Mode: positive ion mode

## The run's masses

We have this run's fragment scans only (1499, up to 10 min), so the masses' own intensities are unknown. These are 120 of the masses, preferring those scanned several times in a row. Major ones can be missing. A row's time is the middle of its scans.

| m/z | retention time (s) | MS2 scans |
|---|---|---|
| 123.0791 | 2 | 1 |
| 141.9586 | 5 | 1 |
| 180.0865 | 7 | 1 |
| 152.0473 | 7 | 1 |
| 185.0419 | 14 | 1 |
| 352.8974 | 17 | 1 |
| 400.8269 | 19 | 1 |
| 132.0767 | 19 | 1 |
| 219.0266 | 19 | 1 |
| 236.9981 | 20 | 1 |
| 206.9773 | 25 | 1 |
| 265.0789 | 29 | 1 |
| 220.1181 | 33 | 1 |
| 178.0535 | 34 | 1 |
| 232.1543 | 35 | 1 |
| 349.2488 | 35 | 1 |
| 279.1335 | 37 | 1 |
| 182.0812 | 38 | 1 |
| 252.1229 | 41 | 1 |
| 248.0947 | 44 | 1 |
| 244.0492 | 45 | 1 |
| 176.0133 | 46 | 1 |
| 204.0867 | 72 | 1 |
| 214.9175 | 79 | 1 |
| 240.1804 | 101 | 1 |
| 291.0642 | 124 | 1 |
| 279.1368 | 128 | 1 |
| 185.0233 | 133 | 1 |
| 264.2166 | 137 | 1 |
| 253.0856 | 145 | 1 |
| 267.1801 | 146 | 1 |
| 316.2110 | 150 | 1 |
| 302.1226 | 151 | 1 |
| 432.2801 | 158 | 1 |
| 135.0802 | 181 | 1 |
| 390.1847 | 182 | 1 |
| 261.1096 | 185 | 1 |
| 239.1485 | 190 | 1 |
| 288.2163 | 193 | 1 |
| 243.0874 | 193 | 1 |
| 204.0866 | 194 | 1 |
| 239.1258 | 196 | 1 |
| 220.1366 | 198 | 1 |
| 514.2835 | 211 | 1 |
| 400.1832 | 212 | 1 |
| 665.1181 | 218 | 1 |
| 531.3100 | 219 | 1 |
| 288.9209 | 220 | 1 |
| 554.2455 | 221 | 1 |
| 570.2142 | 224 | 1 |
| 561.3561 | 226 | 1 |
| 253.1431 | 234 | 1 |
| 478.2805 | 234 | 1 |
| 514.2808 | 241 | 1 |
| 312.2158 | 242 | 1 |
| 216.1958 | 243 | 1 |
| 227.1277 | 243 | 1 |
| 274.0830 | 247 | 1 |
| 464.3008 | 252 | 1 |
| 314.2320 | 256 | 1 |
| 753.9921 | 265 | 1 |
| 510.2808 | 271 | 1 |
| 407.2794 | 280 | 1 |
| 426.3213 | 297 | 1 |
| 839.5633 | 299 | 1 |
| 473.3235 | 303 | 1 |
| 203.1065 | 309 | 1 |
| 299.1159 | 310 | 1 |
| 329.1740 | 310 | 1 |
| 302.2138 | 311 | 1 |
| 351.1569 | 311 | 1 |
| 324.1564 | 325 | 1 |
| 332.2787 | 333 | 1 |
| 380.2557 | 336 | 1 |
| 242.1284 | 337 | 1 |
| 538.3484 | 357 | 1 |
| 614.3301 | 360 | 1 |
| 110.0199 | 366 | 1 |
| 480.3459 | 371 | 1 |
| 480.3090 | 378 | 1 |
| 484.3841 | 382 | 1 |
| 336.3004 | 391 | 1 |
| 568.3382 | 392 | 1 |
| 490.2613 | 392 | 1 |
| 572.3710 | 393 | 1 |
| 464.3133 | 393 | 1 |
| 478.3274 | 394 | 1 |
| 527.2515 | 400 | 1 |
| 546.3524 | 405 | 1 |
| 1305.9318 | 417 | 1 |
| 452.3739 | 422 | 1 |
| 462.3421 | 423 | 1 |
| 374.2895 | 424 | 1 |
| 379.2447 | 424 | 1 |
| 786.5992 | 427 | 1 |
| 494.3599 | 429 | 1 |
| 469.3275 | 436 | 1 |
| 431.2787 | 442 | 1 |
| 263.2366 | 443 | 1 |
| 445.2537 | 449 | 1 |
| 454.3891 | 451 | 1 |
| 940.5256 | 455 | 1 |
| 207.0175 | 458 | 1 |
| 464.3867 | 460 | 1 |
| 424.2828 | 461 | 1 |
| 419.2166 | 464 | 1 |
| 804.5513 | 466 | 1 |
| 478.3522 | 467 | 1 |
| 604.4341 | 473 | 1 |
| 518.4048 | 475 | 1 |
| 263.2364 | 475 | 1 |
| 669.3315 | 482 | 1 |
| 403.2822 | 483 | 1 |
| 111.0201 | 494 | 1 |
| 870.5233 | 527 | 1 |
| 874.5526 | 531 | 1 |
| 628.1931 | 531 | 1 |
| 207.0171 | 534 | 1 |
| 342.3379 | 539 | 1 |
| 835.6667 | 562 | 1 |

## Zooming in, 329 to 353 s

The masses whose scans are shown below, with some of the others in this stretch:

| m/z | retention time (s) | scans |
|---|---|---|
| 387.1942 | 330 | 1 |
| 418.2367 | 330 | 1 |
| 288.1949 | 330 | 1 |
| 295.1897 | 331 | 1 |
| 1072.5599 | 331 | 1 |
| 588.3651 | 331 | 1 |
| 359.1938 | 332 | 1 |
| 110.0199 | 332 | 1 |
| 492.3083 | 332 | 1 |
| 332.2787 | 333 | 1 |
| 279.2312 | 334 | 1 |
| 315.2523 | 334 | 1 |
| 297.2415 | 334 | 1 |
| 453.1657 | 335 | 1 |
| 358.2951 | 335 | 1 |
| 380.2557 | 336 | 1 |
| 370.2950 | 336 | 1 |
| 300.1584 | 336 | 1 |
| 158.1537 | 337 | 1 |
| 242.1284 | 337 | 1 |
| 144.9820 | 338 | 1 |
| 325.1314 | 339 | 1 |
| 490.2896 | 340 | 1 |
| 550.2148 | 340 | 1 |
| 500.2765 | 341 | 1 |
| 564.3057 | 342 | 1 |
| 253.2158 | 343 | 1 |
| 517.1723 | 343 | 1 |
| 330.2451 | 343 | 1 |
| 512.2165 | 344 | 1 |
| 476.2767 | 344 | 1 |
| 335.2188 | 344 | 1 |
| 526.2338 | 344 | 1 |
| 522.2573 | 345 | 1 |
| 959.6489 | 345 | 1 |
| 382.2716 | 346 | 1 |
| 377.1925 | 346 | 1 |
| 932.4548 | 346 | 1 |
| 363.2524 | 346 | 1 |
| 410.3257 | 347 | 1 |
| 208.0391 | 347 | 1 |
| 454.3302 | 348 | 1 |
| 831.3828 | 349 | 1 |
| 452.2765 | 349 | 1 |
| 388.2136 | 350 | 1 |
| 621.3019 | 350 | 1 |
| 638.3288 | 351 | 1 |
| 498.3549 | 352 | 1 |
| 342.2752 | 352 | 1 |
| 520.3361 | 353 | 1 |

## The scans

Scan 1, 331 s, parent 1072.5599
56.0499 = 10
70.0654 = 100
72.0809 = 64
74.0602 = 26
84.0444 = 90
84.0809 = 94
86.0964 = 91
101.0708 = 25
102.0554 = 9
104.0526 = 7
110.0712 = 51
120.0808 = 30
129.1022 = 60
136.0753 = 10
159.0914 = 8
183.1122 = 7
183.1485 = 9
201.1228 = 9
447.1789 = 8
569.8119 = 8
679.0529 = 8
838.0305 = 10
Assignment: Small ions: 159.0914 C10H11N2+, 129.1022 C6H13N2O+, 120.0808 C8H10N+, 110.0712 C5H8N3+, 102.0554 C4H8NO2+, 101.0708 C4H9N2O+, 86.0964 C5H12N+, 84.0809 C5H10N+, 84.0444 C4H6NO+, 74.0602 C3H8NO+, 72.0809 C4H10N+, 70.0654 C4H8N+, 56.0499 C3H6N+. No confident formula. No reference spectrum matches.

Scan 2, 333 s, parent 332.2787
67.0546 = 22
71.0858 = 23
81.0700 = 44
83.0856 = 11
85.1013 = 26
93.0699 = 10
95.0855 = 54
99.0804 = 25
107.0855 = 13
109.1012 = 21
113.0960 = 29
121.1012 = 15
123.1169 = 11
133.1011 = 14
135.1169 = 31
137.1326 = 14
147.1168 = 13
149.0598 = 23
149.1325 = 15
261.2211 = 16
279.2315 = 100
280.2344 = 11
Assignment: Ion C18H38NO4+, likely [M+NH4]+ of C18H34O4; structure open.
Assigned peaks:
279.2315: C18H31O2+ loss of 2 H2O + NH3
261.2211: C18H29O+
149.1325: C11H17+
147.1168: C11H15+
137.1326: C10H17+
135.1169: C10H15+
133.1011: C10H13+
123.1169: C9H15+
121.1012: C9H13+
113.0960: C7H13O+
109.1012: C8H13+
107.0855: C8H11+
99.0804: C6H11O+
95.0855: C7H11+
93.0699: C7H9+
85.1013: C6H13+
83.0856: C6H11+
81.0700: C6H9+
71.0858: C5H11+
67.0546: C5H7+

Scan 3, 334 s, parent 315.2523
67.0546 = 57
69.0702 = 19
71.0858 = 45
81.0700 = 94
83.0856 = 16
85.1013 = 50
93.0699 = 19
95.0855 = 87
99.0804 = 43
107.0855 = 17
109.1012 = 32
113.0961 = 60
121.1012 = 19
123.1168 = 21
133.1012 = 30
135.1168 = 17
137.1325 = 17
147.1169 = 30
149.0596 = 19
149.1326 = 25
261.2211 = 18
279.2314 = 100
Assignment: Appears at about the same time as scan 2, and together they fit one molecule, C18H34O4, as [M+NH4]+ there and [M+H]+ here. So this ion is probably C18H35O4+.
Assigned peaks:
279.2314: C18H31O2+ loss of 2 H2O
261.2211: C18H29O+ loss of 3 H2O
149.1326: C11H17+
147.1169: C11H15+
137.1325: C10H17+
135.1168: C10H15+
133.1012: C10H13+
123.1168: C9H15+
121.1012: C9H13+
113.0961: C7H13O+
109.1012: C8H13+
107.0855: C8H11+
99.0804: C6H11O+
95.0855: C7H11+
93.0699: C7H9+
85.1013: C6H13+
83.0856: C6H11+
81.0700: C6H9+
71.0858: C5H11+
69.0702: C5H9+
67.0546: C5H7+

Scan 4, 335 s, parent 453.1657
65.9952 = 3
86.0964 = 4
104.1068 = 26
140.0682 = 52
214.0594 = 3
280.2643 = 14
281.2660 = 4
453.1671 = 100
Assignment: Small ions: 104.1068 C5H14NO+, 86.0964 C5H12N+. Candidate ion formulas, none certain: C19H30N2NaO7S+ 0.15. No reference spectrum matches.

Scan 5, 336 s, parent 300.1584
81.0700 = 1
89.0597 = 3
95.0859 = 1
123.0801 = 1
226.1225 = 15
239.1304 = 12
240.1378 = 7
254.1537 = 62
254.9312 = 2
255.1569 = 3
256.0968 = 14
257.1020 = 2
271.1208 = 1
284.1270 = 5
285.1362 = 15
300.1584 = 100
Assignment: Ion formula probably C18H22NO3+. A better scan would help confirm this.
Assigned peaks:
300.1584: C18H22NO3+ (precursor)
285.1362: C17H19NO3+•
284.1270: C17H18NO3+ loss of CH4
256.0968: C15H14NO3+ loss of C3H8
254.1537: C17H20NO+ loss of CH2O2
240.1378: C16H18NO+ loss of C2H4O2
239.1304: C16H17NO+•
226.1225: C15H16NO+ loss of C3H6O2

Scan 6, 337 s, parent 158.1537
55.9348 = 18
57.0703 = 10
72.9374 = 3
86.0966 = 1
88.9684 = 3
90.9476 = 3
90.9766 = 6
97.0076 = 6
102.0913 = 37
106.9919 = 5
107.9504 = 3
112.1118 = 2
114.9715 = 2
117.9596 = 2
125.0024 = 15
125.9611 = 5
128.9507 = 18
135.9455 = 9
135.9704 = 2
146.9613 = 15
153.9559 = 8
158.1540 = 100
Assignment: Ion C9H20NO+, likely [M+H]+ of C9H19NO; structure open.

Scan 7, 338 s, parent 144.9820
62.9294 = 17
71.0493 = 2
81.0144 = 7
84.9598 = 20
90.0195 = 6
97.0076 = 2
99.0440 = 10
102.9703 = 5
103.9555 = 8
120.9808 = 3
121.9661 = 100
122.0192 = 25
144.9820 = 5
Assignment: Reads as inorganic or metal-containing ion.

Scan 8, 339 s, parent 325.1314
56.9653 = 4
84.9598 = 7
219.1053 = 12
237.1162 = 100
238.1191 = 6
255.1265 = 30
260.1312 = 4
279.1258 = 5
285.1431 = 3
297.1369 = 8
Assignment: Reads as calcium adduct ion (CaC15H25O5+).

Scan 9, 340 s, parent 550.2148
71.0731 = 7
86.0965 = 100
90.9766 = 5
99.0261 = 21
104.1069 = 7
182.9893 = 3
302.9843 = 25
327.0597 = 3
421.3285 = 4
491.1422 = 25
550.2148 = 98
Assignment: Neutral losses: C3H9N to 491.1422. Small ions: 104.1069 C5H14NO+, 86.0965 C5H12N+. No confident formula. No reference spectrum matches.

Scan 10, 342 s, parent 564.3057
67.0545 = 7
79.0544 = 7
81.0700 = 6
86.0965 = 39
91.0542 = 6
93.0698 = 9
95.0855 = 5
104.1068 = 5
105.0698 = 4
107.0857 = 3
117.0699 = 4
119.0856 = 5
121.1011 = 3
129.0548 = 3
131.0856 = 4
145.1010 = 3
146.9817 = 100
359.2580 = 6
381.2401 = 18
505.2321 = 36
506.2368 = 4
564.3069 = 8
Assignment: Probably LPC 20:5, C28H48NO7P, as [M+Na]+.
Assigned peaks:
564.3069: C28H48NNaO7P+ (precursor)
505.2321: C25H39NaO7P+ loss of C3H9N
359.2580: C23H35O3+
146.9817: C2H5NaO4P+
131.0856: C10H11+
119.0856: C9H11+
117.0699: C9H9+
105.0698: C8H9+
104.1068: C5H14NO+
95.0855: C7H11+
93.0698: C7H9+
91.0542: C7H7+
86.0965: C5H12N+
81.0700: C6H9+
79.0544: C6H7+
67.0545: C5H7+

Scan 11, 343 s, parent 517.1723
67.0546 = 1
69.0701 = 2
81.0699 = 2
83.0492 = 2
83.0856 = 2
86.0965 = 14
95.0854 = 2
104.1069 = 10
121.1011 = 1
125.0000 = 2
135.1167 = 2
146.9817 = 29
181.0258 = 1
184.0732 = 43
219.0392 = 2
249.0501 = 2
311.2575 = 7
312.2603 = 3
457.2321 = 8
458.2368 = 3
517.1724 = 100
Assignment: Small ions: 104.1069 C5H14NO+, 86.0965 C5H12N+. No confident formula. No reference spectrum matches.

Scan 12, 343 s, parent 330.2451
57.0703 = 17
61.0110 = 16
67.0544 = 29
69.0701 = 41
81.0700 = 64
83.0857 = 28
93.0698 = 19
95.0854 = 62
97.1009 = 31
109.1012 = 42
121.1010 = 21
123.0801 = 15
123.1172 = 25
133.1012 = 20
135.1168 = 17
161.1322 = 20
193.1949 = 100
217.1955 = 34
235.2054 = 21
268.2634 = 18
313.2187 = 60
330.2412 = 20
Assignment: Neutral losses: NH3 to 313.2187. Candidate ion formulas, none certain: C18H36NO2S+ 0.83. Assuming C18H36NO2S+: peaks explained: 313.2187 C18H33O2S+, 268.2634 C17H34NO+, 235.2054 C16H27O+, 217.1955 C16H25+, 193.1949 C14H25+, 161.1322 C12H17+, 135.1168 C10H15+, 133.1012 C10H13+, 123.1172 C9H15+, 123.0801 C8H11O+, 121.1010 C9H13+, 109.1012 C8H13+, 97.1009 C7H13+, 95.0854 C7H11+, 93.0698 C7H9+, 83.0857 C6H11+, 81.0700 C6H9+, 69.0701 C5H9+, 67.0544 C5H7+, 61.0110 C2H5S+, 57.0703 C4H9+. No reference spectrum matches.

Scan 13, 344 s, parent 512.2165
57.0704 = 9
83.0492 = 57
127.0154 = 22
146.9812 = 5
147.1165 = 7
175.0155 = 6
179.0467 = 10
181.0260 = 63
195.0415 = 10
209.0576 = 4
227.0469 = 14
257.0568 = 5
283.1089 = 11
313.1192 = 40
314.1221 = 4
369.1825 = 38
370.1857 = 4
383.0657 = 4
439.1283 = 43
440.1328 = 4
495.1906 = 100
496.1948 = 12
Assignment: Neutral losses: NH3 to 495.1906. Small ions: 147.1165 C11H15+, 83.0492 C5H7O+, 57.0704 C4H9+. Candidate ion formulas, none certain: C27H34ClF3NO3+ 0.13. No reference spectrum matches.

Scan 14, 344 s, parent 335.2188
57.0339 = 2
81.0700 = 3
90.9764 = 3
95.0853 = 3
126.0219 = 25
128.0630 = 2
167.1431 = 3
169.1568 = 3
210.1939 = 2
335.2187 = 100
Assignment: Ion formula probably C18H32NaO4+. This ion alone may not settle the call.

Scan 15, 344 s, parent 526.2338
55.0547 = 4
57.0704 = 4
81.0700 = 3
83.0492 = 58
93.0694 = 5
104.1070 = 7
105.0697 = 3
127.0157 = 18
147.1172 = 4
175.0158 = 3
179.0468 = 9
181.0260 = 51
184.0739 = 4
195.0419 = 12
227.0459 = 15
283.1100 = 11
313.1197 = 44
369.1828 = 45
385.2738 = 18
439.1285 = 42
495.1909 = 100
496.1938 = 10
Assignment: Neutral losses: CH5N to 495.1909. Small ions: 104.1070 C5H14NO+, 83.0492 C5H7O+. No confident formula. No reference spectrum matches.

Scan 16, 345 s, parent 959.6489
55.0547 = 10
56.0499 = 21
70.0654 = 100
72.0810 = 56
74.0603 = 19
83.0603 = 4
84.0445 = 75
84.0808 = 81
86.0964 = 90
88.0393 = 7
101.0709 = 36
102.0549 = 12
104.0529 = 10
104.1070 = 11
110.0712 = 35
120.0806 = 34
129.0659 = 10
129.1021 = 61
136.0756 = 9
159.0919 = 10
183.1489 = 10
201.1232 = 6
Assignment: Small ions: 159.0919 C10H11N2+, 136.0756 C8H10NO+, 129.0659 C5H9N2O2+, 120.0806 C8H10N+, 110.0712 C5H8N3+, 104.1070 C5H14NO+, 102.0549 C4H8NO2+, 101.0709 C4H9N2O+, 88.0393 C3H6NO2+, 86.0964 C5H12N+, 84.0808 C5H10N+, 84.0445 C4H6NO+, 74.0603 C3H8NO+, 72.0810 C4H10N+, 70.0654 C4H8N+, 56.0499 C3H6N+, 55.0547 C4H7+. No confident formula. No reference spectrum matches.

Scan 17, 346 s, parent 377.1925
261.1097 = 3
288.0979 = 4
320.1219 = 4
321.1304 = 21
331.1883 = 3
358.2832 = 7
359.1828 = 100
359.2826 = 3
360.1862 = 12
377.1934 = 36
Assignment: Ion formula probably C19H30NaO6+.
Assigned peaks:
377.1934: C19H30NaO6+ (precursor)
359.1828: C19H28NaO5+ loss of H2O
321.1304: C15H22NaO6+ loss of C4H8
Ranked candidates for C19H30O6 [M+Na]+:
3,4-dibutoxy-2-butyl-5,6-dihydroxybenzoic acid, CCCCOc1c(O)c(O)c(C(=O)O)c(CCCC)c1OCCCC, p=14%
other, p=86%

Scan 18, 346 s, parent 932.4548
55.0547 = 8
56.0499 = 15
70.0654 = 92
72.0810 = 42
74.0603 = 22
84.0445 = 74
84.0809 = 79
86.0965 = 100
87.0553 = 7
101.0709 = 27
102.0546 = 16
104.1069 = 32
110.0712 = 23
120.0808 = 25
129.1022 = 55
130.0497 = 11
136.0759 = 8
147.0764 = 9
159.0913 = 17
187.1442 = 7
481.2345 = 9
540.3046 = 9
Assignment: Small ions: 159.0913 C10H11N2+, 147.0764 C5H11N2O3+, 136.0759 C8H10NO+, 130.0497 C5H8NO3+, 129.1022 C6H13N2O+, 120.0808 C8H10N+, 110.0712 C5H8N3+, 104.1069 C5H14NO+, 102.0546 C4H8NO2+, 101.0709 C4H9N2O+, 87.0553 C3H7N2O+, 86.0965 C5H12N+, 84.0809 C5H10N+, 84.0445 C4H6NO+, 74.0603 C3H8NO+, 72.0810 C4H10N+, 70.0654 C4H8N+, 56.0499 C3H6N+, 55.0547 C4H7+. No confident formula. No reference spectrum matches.

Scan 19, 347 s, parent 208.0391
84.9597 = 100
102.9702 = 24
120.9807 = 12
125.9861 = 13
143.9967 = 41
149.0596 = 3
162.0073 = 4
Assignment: Reads as calcium adduct ion (CaC7H10N3O2+).

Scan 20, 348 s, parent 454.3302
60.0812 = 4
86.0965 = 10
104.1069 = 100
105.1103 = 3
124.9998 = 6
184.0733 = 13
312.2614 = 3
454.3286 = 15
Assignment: Probably LPC O-14:0, C22H48NO6P, as [M+H]+.
Assigned peaks:
454.3286: C22H49NO6P+ (precursor)
184.0733: C5H15NO4P+
124.9998: C2H6O4P+
104.1069: C5H14NO+
86.0965: C5H12N+

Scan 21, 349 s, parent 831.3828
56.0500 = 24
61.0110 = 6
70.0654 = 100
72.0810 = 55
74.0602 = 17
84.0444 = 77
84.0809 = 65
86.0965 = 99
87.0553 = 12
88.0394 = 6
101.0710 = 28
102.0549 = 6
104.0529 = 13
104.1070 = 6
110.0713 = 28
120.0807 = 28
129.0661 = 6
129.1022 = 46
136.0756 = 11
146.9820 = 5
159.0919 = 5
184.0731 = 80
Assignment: Small ions: 159.0919 C10H11N2+, 136.0756 C8H10NO+, 129.1022 C6H13N2O+, 129.0661 C5H9N2O2+, 120.0807 C8H10N+, 110.0713 C5H8N3+, 104.1070 C5H14NO+, 102.0549 C4H8NO2+, 101.0710 C4H9N2O+, 88.0394 C3H6NO2+, 87.0553 C3H7N2O+, 86.0965 C5H12N+, 84.0809 C5H10N+, 84.0444 C4H6NO+, 74.0602 C3H8NO+, 72.0810 C4H10N+, 70.0654 C4H8N+, 56.0500 C3H6N+. No confident formula. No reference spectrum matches.

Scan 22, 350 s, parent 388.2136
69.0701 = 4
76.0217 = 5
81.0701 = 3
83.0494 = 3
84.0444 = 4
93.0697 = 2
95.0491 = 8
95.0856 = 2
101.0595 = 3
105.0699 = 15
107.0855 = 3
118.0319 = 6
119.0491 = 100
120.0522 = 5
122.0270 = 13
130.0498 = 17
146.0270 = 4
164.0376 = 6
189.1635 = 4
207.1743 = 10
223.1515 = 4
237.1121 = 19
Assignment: Ion formula probably C19H34NO5S+. A better scan would help confirm this.
Assigned peaks:
237.1121: C13H17O4+
207.1743: C14H23O+
164.0376: C5H10NO3S+
146.0270: C5H8NO2S+
130.0498: C5H8NO3+
122.0270: C3H8NO2S+
119.0491: C8H7O+
118.0319: C4H8NOS+
105.0699: C8H9+
95.0491: C6H7O+
84.0444: C4H6NO+
76.0217: C2H6NS+
69.0701: C5H9+

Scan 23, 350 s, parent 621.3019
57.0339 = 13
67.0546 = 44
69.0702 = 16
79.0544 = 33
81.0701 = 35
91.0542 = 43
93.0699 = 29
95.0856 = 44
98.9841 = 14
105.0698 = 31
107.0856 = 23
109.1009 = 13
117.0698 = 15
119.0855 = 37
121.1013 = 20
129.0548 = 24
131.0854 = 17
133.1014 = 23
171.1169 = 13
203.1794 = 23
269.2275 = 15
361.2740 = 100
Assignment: A weak lead: LPI 20:4, C29H49O12P, [M+H]+.
Assigned peaks:
361.2740: C23H37O3+
269.2275: C20H29+
203.1794: C15H23+
171.1169: C13H15+
133.1014: C10H13+
131.0854: C10H11+
129.0548: C6H9O3+
121.1013: C9H13+
119.0855: C9H11+
117.0698: C9H9+
109.1009: C8H13+
107.0856: C8H11+
105.0698: C8H9+
98.9841: H4O4P+
95.0856: C7H11+
93.0699: C7H9+
91.0542: C7H7+
81.0701: C6H9+
79.0544: C6H7+
69.0702: C5H9+
67.0546: C5H7+
57.0339: C3H5O+

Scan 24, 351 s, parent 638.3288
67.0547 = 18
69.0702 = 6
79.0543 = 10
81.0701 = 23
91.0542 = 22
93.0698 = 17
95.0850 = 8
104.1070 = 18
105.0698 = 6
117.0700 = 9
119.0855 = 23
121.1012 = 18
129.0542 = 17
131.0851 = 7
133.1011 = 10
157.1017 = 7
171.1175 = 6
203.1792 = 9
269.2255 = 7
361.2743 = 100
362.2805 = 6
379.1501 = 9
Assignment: Elutes with scan 23, and together they fit one molecule, C29H49O12P, as [M+H]+ there and [M+NH4]+ here. Probably LPI 20:4, C29H49O12P, as [M+NH4]+.
Assigned peaks:
379.1501: C16H28O8P+
361.2743: C23H37O3+
269.2255: C20H29+
203.1792: C15H23+
171.1175: C13H15+
157.1017: C12H13+
133.1011: C10H13+
131.0851: C10H11+
129.0542: C6H9O3+
121.1012: C9H13+
119.0855: C9H11+
117.0700: C9H9+
105.0698: C8H9+
95.0850: C7H11+
93.0698: C7H9+
91.0542: C7H7+
81.0701: C6H9+
79.0543: C6H7+
69.0702: C5H9+
67.0547: C5H7+

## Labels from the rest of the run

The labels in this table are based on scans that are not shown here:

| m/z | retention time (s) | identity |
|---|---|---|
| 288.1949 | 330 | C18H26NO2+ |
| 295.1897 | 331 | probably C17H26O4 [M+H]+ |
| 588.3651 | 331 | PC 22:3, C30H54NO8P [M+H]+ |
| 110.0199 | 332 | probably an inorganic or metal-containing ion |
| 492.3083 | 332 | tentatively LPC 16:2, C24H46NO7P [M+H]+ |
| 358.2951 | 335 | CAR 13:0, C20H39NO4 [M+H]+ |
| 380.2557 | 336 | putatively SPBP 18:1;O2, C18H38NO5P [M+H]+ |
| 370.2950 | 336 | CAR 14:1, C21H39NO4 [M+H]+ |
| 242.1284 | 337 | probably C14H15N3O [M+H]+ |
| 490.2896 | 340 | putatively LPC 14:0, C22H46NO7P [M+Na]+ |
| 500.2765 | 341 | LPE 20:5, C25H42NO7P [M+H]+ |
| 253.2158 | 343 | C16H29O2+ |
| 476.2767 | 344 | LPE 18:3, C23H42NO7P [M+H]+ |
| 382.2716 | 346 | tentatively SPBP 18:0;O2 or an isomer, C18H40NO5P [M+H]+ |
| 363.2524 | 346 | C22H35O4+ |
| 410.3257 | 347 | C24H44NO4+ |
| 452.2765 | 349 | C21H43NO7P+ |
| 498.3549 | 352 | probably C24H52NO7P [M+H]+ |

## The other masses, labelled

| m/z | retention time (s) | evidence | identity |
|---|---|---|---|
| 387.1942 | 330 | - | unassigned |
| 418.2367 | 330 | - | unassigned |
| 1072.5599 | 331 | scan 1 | unassigned |
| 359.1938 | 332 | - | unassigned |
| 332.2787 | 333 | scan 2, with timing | probably [M+NH4]+ of the molecule that gives 315.2523 (C18H34O4) |
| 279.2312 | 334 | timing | probably [M+H-2H2O]+ of the molecule that gives 315.2523 (C18H34O4) |
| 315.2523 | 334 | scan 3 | probably C18H34O4 [M+H]+ |
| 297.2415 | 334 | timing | probably [M+H-H2O]+ of the molecule that gives 315.2523 (C18H34O4) |
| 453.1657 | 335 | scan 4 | unassigned |
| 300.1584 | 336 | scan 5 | tentatively C18H22NO3+ |
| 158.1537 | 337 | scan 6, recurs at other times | probably C9H19NO [M+H]+ (perhaps background, or a peak's tail) |
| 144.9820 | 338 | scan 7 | probably an inorganic or metal-containing ion |
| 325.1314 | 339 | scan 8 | probably a calcium adduct ion |
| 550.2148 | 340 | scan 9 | unassigned |
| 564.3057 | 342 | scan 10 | likely LPC 20:5, C28H48NO7P [M+Na]+ |
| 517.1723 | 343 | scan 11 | unassigned |
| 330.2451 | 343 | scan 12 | unassigned |
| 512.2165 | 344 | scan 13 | unassigned |
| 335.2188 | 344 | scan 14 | tentatively C18H32NaO4+ |
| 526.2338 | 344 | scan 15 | unassigned |
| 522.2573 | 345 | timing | probably [M+Na]+ of the molecule that gives 500.2765 (LPE 20:5) |
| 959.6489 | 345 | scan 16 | unassigned |
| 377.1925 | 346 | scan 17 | tentatively C19H30NaO6+ |
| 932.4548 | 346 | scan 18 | unassigned |
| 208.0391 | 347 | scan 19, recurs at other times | probably a calcium adduct ion (perhaps background, or a peak's tail) |
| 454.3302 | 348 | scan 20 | likely LPC O-14:0, C22H48NO6P [M+H]+ |
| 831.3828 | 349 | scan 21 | unassigned |
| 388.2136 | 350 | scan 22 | tentatively C19H34NO5S+ |
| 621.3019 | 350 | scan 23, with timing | probably [M+H]+ of the molecule that gives 638.3288 (likely LPI 20:4) |
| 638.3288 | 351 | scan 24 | likely LPI 20:4, C29H49O12P [M+NH4]+ |
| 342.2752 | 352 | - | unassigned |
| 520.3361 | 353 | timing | probably [M+Na]+ of the molecule that gives 498.3549 (C24H52NO7P) |

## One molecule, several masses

- At 334 s, 4 masses probably come from one molecule, C18H34O4: 315.2523 [M+H]+, 332.2787 [M+NH4]+, 297.2415 [M+H-H2O]+ and 279.2312 [M+H-2H2O]+.
- At 341 s, 2 masses probably come from one molecule, LPE 20:5 (C25H42NO7P): 500.2765 [M+H]+ and 522.2573 [M+Na]+.
- At 351 s, 2 masses probably come from one molecule, likely LPI 20:4 (C29H49O12P): 638.3288 [M+NH4]+ and 621.3019 [M+H]+.
- At 352 s, 2 masses probably come from one molecule, C24H52NO7P: 498.3549 [M+H]+ and 520.3361 [M+Na]+.